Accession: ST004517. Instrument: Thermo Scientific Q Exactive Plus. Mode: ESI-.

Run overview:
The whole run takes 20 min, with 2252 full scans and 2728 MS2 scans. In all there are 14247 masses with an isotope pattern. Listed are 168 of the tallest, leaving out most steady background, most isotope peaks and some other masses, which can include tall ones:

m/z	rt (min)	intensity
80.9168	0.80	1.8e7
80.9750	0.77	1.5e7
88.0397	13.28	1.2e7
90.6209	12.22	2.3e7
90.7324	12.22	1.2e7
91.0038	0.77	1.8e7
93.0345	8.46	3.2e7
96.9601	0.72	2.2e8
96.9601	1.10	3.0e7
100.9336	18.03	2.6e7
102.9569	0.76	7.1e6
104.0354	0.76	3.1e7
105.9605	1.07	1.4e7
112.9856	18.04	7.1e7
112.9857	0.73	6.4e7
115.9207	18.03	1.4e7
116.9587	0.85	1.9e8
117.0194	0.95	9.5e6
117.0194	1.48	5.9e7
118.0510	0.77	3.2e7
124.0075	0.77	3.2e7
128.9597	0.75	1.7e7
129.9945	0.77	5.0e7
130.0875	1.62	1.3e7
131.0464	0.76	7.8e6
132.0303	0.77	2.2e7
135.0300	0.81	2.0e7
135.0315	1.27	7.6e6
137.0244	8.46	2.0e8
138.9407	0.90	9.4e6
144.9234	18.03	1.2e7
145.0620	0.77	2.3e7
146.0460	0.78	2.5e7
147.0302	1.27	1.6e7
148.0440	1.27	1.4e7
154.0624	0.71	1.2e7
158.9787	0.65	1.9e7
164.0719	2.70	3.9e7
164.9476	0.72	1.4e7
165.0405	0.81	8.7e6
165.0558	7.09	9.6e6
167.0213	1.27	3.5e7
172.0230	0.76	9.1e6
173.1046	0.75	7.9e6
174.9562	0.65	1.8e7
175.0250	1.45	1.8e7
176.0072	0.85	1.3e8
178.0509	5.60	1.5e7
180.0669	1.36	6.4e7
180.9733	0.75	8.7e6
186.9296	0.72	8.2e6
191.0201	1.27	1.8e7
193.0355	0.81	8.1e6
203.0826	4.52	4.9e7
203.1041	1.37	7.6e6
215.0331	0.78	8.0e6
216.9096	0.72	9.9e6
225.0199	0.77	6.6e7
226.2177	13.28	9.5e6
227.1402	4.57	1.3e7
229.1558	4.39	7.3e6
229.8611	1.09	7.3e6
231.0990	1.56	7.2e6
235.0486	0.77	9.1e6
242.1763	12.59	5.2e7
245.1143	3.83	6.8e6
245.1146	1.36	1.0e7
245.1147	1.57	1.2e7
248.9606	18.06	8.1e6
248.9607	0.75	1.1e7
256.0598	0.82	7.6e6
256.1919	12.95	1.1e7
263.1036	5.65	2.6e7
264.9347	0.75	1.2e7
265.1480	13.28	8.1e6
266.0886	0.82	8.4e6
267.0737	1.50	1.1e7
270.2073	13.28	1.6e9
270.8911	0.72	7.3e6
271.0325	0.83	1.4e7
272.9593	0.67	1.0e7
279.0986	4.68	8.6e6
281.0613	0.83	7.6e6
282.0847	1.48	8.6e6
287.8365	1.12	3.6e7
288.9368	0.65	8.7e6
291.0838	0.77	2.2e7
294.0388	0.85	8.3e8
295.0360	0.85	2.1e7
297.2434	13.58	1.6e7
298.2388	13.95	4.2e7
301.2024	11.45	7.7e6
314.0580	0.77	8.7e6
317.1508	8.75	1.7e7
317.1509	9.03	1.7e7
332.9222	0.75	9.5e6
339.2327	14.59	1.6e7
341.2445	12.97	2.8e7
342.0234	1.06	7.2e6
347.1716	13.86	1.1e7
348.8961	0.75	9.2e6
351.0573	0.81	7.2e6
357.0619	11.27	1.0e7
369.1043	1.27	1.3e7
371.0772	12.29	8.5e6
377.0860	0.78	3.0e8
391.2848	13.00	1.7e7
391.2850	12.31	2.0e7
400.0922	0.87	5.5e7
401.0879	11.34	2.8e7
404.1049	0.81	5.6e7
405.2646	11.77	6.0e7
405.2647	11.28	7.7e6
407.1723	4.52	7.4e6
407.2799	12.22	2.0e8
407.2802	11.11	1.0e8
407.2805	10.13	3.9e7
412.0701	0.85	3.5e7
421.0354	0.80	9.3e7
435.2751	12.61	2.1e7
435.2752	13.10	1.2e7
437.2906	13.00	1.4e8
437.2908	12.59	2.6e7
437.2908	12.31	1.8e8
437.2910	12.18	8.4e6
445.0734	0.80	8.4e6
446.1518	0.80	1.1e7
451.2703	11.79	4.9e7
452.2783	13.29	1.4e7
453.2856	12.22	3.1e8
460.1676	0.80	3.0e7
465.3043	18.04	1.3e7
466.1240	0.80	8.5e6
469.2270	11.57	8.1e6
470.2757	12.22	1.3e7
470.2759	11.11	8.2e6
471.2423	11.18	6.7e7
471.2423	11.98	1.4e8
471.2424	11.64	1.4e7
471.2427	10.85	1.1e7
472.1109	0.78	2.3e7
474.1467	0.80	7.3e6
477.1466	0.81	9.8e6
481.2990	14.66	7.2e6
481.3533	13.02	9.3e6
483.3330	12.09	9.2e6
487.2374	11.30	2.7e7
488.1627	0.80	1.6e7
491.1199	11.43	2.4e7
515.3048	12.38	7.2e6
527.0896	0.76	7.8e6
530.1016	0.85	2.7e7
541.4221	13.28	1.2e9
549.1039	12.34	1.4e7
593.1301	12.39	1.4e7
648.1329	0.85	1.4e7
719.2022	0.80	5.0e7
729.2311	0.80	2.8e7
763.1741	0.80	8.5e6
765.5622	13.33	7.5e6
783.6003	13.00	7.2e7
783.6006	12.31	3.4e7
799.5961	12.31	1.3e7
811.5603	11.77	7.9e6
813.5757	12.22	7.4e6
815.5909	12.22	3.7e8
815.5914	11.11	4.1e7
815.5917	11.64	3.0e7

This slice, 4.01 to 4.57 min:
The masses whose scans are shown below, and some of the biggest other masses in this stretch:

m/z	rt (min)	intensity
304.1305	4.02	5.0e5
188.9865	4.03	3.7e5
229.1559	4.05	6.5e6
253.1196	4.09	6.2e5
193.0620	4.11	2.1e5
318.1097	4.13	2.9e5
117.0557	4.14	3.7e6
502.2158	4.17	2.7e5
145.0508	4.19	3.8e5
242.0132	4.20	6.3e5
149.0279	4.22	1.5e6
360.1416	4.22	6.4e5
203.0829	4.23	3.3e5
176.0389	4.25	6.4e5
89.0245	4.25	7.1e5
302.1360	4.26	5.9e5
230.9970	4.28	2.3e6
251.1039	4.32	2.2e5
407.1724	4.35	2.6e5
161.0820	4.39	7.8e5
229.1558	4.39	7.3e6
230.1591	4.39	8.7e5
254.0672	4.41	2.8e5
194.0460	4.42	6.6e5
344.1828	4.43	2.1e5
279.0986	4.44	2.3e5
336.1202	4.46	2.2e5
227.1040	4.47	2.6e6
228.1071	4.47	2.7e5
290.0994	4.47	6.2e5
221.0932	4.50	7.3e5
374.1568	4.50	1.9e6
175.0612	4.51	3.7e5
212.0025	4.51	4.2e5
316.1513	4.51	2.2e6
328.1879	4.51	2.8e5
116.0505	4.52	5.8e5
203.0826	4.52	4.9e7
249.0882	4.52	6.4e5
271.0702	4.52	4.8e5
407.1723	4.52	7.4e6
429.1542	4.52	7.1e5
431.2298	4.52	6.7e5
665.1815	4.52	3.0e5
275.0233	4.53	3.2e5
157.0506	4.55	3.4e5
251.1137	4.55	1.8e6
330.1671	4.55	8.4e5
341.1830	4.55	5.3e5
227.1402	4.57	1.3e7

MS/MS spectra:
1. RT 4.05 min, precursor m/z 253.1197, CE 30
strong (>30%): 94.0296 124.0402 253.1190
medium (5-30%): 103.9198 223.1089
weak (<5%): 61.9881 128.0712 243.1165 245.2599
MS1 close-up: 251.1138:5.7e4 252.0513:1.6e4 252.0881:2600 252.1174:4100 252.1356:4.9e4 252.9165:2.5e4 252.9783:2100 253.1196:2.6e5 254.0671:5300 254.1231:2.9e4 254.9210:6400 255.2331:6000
Assigned ions: 223.1089 C11H15N2O3-, 128.0712 C6H10NO2-, 124.0402 C6H6NO2-, 94.0296 C5H4NO-. C12H17N2O4-; most likely C12H18N2O4 as [M-H]-. No structure assigned. Confidence 0.99.
Chance of each structure for C12H18N2O4 [M-H]-:
  pyrraline, NC(CCCCn1c(C=O)ccc1CO)C(=O)O: 0.23
  Pyridosine, Cc1cc(=O)c(O)cn1CCCCC(N)C(=O)O: 0.06
  NC(CCCC[n+]1cc([O-])cc(CO)c1)C(=O)O: 0.03
  CCCCC(Nn1c(C=O)ccc1CO)C(=O)O: 0.03
  not listed: 0.65

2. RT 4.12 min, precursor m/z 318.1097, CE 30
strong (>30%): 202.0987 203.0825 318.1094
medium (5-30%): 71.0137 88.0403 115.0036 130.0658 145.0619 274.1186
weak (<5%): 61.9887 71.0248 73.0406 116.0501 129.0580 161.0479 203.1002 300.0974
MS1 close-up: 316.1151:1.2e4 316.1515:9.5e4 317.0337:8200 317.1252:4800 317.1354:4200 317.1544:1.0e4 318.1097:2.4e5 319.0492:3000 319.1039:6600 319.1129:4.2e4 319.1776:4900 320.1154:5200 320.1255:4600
Neutral losses: CO2 to 274.1186. Fragments: 203.0825 C11H11N2O2-, 202.0987 C11H12N3O-, 115.0036 C4H3O4-. [M-H]- of C15H17N3O5; probably Tryptophyl-Aspartate, NC(Cc1c[nH]c2ccccc12)C(=O)NC(CC(=O)O)C(=O)O or a near isomer. Confidence 0.80. Class: Carboxylic acids and derivatives.

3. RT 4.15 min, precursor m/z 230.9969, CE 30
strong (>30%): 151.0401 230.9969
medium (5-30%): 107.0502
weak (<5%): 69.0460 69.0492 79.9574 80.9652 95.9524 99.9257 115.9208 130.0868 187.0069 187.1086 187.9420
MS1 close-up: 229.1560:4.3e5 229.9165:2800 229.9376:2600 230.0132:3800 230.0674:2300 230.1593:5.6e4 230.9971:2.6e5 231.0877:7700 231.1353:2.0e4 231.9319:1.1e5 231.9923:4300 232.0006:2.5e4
Fragments: 151.0401 C8H7O3-, 107.0502 C7H7O-. C8H7O6S-; most likely C8H8O6S as [M-H]-. No structure assigned. Confidence 0.97.
Chance of each structure for C8H8O6S [M-H]-:
  2-[4-(sulfooxy)phenyl]acetic acid, O=C(O)Cc1ccc(OS(=O)(=O)O)cc1: 0.30
  3-Hydroxyphenylaceitic acid sulfate, O=C(O)Cc1cccc(OS(=O)(=O)O)c1: 0.04
  not listed: 0.66

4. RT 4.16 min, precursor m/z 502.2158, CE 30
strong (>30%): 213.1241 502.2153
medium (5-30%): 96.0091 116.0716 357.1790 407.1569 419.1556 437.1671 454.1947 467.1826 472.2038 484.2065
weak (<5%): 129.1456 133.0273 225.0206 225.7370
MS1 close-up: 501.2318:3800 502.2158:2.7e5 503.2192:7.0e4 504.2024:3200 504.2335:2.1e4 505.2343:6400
Neutral losses: CH2O to 472.2038.

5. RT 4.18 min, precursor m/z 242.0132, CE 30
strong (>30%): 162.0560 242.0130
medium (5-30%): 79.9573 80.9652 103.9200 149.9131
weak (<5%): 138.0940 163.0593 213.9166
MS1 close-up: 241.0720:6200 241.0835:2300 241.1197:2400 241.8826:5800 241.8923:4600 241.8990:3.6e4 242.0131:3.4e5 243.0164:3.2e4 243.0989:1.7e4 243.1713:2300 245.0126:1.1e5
Fragment formulas: 162.0560 C9H8NO2-, 80.9652 HO3S-. C9H8NO5S-; most likely C9H9NO5S as [M-H]-. No structure assigned. Confidence 0.98.

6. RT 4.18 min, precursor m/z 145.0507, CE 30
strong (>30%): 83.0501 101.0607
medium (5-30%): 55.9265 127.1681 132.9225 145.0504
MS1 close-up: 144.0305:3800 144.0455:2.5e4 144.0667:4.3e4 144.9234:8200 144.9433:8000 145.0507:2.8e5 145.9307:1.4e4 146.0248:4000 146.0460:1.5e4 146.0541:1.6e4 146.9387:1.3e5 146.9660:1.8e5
Assigned ions: 101.0607 C5H9O2-, 83.0501 C5H7O-. Ion formula C6H9O4-; adduct and structure open. Confidence 1.00.

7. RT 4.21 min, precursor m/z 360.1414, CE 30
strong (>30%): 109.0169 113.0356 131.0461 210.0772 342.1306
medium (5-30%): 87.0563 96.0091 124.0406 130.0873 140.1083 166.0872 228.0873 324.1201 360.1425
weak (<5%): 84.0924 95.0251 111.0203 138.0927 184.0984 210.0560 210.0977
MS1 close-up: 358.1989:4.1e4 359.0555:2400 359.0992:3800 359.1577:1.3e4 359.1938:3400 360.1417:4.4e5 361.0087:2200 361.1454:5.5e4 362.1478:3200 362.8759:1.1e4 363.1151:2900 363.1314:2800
Peaks explained: 342.1306 C14H20N3O7-, 324.1201 C14H18N3O6-, 210.0772 C10H12NO4-, 166.0872 C9H12NO2-, 131.0461 C4H7N2O3-, 113.0356 C4H5N2O2-. C14H22N3O8-; most likely C14H23N3O8 as [M-H]-. No structure assigned. Confidence 0.99. Class: Polypeptides.
Chance of each structure for C14H23N3O8 [M-H]-:
  Asp-Asp-Leu, CC(C)CC(NC(=O)C(CC(=O)O)NC(=O)C(N)CC(=O)O)C(=O)O: 0.13
  Asp-Asp-Ile, CCC(C)C(NC(=O)C(CC(=O)O)NC(=O)C(N)CC(=O)O)C(=O)O: 0.13
  not listed: 0.74

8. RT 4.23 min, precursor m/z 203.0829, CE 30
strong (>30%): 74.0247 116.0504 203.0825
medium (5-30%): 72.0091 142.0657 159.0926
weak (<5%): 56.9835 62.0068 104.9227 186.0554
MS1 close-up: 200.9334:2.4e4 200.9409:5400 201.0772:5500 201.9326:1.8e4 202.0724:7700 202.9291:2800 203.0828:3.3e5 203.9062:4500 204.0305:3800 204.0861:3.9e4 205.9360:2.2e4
[M-H]- of Tryptophan (C11H12N2O2); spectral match. NC(Cc1c[nH]c2ccccc12)C(=O)O

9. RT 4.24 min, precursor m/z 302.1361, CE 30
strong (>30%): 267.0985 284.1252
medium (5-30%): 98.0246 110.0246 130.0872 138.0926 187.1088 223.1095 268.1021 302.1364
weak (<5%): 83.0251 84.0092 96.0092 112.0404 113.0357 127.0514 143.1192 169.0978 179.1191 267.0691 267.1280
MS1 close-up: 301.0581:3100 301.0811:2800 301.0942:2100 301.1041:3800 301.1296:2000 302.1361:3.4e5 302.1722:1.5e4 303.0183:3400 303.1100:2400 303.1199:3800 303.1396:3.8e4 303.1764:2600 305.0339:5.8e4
Assigned ions: 284.1252 C12H18N3O5-, 267.0985 C12H15N2O5-, 130.0872 C6H12NO2-. C12H20N3O6-; most likely C12H21N3O6 as [M-H]-. No structure assigned. Confidence 0.99.
Chance of each structure for C12H21N3O6 [M-H]-:
  Asp-Gly-Leu, CC(C)CC(NC(=O)CNC(=O)C(N)CC(=O)O)C(=O)O: 0.18
  Asp-Gly-Ile, CCC(C)C(NC(=O)CNC(=O)C(N)CC(=O)O)C(=O)O: 0.08
  not listed: 0.74

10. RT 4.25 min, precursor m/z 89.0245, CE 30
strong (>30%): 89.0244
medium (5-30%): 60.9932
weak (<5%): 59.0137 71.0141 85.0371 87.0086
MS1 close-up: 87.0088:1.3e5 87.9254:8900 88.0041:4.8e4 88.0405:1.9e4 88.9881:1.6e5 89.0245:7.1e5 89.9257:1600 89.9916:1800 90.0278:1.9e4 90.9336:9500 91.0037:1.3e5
Neutral losses: H2O to 71.0141, C2H4 to 60.9932, CH2O to 59.0137. Assigned ions: 71.0141 C3H3O2-, 60.9932 CHO3-, 59.0137 C2H3O2-. [M-H]- of C3H6O3; probably Dihydroxyacetone, O=C(CO)CO or a near isomer. Confidence 0.71.
Chance of each structure for C3H6O3 [M-H]-:
  Dihydroxyacetone, O=C(CO)CO: 0.35
  Lactic acid, CC(O)C(=O)O: 0.15
  3-hydroxypropionic acid, O=C(O)CCO: 0.07
  not listed: 0.43

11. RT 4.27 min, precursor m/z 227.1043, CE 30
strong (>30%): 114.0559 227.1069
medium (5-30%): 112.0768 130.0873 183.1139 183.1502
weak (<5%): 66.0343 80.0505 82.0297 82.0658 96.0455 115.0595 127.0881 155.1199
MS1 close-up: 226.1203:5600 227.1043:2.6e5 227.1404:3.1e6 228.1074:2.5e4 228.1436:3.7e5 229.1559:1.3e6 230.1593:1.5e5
Assigned product ions: 183.1139 C9H15N2O2-, 130.0873 C6H12NO2-, 114.0559 C5H8NO2-, 112.0768 C6H10NO-. Ion formula C10H15N2O4-; adduct and structure open. May be an in-source fragment. Confidence 1.00.

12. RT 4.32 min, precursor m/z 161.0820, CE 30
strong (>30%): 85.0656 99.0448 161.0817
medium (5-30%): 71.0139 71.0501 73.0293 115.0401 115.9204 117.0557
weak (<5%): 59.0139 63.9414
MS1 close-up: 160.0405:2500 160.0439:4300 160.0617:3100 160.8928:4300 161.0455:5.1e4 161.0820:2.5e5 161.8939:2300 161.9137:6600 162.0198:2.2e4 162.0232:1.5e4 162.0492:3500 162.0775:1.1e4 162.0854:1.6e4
Assigned ions: 99.0448 C5H7O2-, 85.0656 C5H9O-. Ion formula C7H13O4-; adduct and structure open. Confidence 1.00.

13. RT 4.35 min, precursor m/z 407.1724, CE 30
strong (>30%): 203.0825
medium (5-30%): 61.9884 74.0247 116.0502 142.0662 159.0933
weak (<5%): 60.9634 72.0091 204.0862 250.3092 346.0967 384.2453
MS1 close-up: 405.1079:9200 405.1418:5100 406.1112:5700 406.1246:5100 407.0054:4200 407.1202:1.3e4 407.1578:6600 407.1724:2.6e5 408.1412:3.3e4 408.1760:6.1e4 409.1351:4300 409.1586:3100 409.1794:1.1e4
Peaks explained: 203.0825 C11H11N2O2-, 159.0933 C10H11N2-, 116.0502 C8H6N-, 74.0247 C2H4NO2-. Ion formula C22H23N4O4-; adduct and structure open. Confidence 0.99. Class: Carboxylic acids and derivatives.

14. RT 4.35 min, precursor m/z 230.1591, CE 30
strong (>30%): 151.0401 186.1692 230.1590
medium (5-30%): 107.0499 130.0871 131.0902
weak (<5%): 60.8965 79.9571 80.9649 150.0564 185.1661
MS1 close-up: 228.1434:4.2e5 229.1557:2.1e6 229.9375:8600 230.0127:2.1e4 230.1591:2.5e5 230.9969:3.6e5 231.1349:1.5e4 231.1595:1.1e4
Neutral losses: CO2 to 186.1692. Best ion formula, uncertain: C11H21N2O3-. What was isolated is the M+1 isotope of that ion.

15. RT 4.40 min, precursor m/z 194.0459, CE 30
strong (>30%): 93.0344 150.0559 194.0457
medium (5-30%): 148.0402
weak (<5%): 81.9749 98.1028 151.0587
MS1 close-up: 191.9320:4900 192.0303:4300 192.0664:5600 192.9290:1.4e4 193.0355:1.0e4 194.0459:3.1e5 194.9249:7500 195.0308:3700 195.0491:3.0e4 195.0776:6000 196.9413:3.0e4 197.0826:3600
Assigned product ions: 150.0559 C8H8NO2-, 148.0402 C8H6NO2-, 93.0344 C6H5O-. Ion formula C9H8NO4-; adduct and structure open. Confidence 1.00. Class: Carboxylic acids and derivatives.

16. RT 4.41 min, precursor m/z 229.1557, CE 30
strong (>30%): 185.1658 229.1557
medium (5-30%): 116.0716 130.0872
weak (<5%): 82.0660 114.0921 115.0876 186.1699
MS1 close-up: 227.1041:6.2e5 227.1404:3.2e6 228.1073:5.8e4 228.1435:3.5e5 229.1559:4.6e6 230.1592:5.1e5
C11H21N2O3-; most likely C11H22N2O3 as [M-H]-. No structure assigned. Confidence 1.00.
Chance of each structure for C11H22N2O3 [M-H]-:
  Valylleucine, CC(C)CC(NC(=O)C(N)C(C)C)C(=O)O: 0.24
  ValylIsoleucine, CCC(C)C(NC(=O)C(N)C(C)C)C(=O)O: 0.15
  Leucylvaline, CC(C)CC(N)C(=O)NC(C(=O)O)C(C)C: 0.03
  not listed: 0.58

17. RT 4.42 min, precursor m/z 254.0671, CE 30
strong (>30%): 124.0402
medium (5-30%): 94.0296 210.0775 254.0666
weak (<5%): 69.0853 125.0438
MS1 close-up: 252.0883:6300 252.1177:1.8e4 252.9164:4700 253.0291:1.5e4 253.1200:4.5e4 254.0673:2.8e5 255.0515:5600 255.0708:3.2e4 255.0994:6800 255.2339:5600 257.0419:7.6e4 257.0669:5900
Assigned product ions: 210.0775 C10H12NO4-, 124.0402 C6H6NO2-, 94.0296 C5H4NO-. C11H12NO6-; most likely C11H13NO6 as [M-H]-. No structure assigned. Confidence 0.98.
Chance of each structure for C11H13NO6 [M-H]-:
  O=Cc1ccc(CO)n1C(CCC(=O)O)C(=O)O (in silico): 0.19
  2-(3-hydroxy-2-methyl-4-oxo-1-pyridinyl)pentanedioic acid, Cc1c(O)c(=O)ccn1C(CCC(=O)O)C(=O)O: 0.03
  not listed: 0.78

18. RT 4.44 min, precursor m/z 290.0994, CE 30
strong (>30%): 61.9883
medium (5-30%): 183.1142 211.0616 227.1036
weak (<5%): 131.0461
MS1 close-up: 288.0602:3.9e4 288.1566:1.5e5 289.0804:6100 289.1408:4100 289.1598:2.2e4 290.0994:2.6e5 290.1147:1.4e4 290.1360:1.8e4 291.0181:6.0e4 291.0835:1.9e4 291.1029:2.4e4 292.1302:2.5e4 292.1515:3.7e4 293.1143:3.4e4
Ion formula C10H16N3O7-; adduct and structure open. Confidence 0.96.

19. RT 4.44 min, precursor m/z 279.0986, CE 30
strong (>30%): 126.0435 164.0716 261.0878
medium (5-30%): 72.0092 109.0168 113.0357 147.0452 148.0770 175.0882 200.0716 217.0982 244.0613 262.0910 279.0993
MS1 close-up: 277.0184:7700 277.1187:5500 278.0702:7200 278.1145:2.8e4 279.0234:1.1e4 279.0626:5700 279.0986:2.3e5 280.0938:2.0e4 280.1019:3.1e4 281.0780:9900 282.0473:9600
Assigned product ions: 261.0878 C13H13N2O4-, 217.0982 C12H13N2O2-, 164.0716 C9H10NO2-, 147.0452 C9H7O2-. Level 2: Asp-Phe | C13H16N2O5 | [M-H]- | NC(CC(=O)O)C(=O)NC(Cc1ccccc1)C(=O)O

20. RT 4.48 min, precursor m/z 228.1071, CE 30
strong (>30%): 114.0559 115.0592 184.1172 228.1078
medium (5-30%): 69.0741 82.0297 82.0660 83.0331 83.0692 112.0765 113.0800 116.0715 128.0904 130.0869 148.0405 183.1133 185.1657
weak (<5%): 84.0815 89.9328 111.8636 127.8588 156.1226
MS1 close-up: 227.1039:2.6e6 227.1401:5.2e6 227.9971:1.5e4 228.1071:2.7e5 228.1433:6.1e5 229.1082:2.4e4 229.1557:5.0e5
Neutral losses: CO2 to 184.1172. Ion formula C10H15N2O4-; adduct and structure open. What was isolated is the M+1 isotope of that ion. The spectrum may be mixed.

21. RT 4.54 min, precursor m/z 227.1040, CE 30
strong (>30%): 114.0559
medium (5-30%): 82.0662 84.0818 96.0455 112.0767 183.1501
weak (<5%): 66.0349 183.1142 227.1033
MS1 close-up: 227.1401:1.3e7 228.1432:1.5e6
C10H15N2O4-; most likely C10H16N2O4 as [M-H]-. No structure assigned. Confidence 0.97.

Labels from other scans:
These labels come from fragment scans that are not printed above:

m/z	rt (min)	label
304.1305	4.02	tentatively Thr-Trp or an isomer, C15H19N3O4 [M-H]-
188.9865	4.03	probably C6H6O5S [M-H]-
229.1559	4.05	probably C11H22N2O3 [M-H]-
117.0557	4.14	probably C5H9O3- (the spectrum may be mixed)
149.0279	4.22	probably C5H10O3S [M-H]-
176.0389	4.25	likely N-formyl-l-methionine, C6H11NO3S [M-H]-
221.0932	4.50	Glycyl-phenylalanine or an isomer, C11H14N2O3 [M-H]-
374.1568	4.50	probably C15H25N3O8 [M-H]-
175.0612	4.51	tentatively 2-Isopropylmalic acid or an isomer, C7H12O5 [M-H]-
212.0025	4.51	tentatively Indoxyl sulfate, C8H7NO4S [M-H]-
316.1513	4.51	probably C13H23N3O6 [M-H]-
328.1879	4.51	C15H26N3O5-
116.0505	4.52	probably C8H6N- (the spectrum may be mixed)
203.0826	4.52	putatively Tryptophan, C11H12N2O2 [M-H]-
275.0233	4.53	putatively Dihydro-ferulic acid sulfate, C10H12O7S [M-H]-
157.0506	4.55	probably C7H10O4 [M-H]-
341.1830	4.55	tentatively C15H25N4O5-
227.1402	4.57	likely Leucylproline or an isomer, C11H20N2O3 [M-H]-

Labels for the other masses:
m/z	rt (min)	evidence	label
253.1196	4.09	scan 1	probably C12H18N2O4 [M-H]-
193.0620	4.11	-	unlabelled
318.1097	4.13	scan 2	likely Tryptophyl-Aspartate or an isomer, C15H17N3O5 [M-H]-
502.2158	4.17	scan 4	unlabelled
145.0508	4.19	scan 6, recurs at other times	C6H9O4- (perhaps background, or a peak's tail)
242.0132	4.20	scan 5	probably C9H9NO5S [M-H]-
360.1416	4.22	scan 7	probably C14H23N3O8 [M-H]-
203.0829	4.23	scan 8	putatively Tryptophan, C11H12N2O2 [M-H]-
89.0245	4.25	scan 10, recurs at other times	likely Dihydroxyacetone or an isomer, C3H6O3 [M-H]- (perhaps background, or a peak's tail)
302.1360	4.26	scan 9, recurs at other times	probably C12H21N3O6 [M-H]- (perhaps background, or a peak's tail)
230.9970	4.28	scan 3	probably C8H8O6S [M-H]-
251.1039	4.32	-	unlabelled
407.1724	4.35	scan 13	C22H23N4O4-
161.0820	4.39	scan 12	C7H13O4-
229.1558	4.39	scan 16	probably C11H22N2O3 [M-H]-
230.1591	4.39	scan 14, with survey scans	probably an isotope peak of 229.1558
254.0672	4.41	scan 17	probably C11H13NO6 [M-H]-
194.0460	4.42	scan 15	C9H8NO4-
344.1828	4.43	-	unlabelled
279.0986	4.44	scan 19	putatively Asp-Phe, C13H16N2O5 [M-H]-
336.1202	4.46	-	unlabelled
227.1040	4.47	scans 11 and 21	probably C10H16N2O4 [M-H]-
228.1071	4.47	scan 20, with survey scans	probably an isotope peak of 227.1040
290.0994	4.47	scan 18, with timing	probably [M+NO3]- of the molecule that gives 227.1040 (C10H16N2O4)
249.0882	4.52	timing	probably [M+HCOO]- of the molecule that gives 203.0826 (putatively Tryptophan)
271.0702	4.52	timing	probably [M-H+HCOONa]- of the molecule that gives 203.0826 (putatively Tryptophan)
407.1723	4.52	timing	probably [2M-H]- of the molecule that gives 203.0826 (putatively Tryptophan)
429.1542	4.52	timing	probably [2M+Na-2H]- of the molecule that gives 203.0826 (putatively Tryptophan)
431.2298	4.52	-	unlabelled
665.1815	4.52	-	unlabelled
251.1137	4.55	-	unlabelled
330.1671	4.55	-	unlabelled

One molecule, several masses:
- At 4.47 min, 2 masses probably come from one molecule, C10H16N2O4: 227.1040 [M-H]- and 290.0994 [M+NO3]-.
- At 4.52 min, 5 masses probably come from one molecule, putatively Tryptophan (C11H12N2O2): 203.0826 [M-H]-, 249.0882 [M+HCOO]-, 271.0702 [M-H+HCOONa]-, 407.1723 [2M-H]- and 429.1542 [2M+Na-2H]-.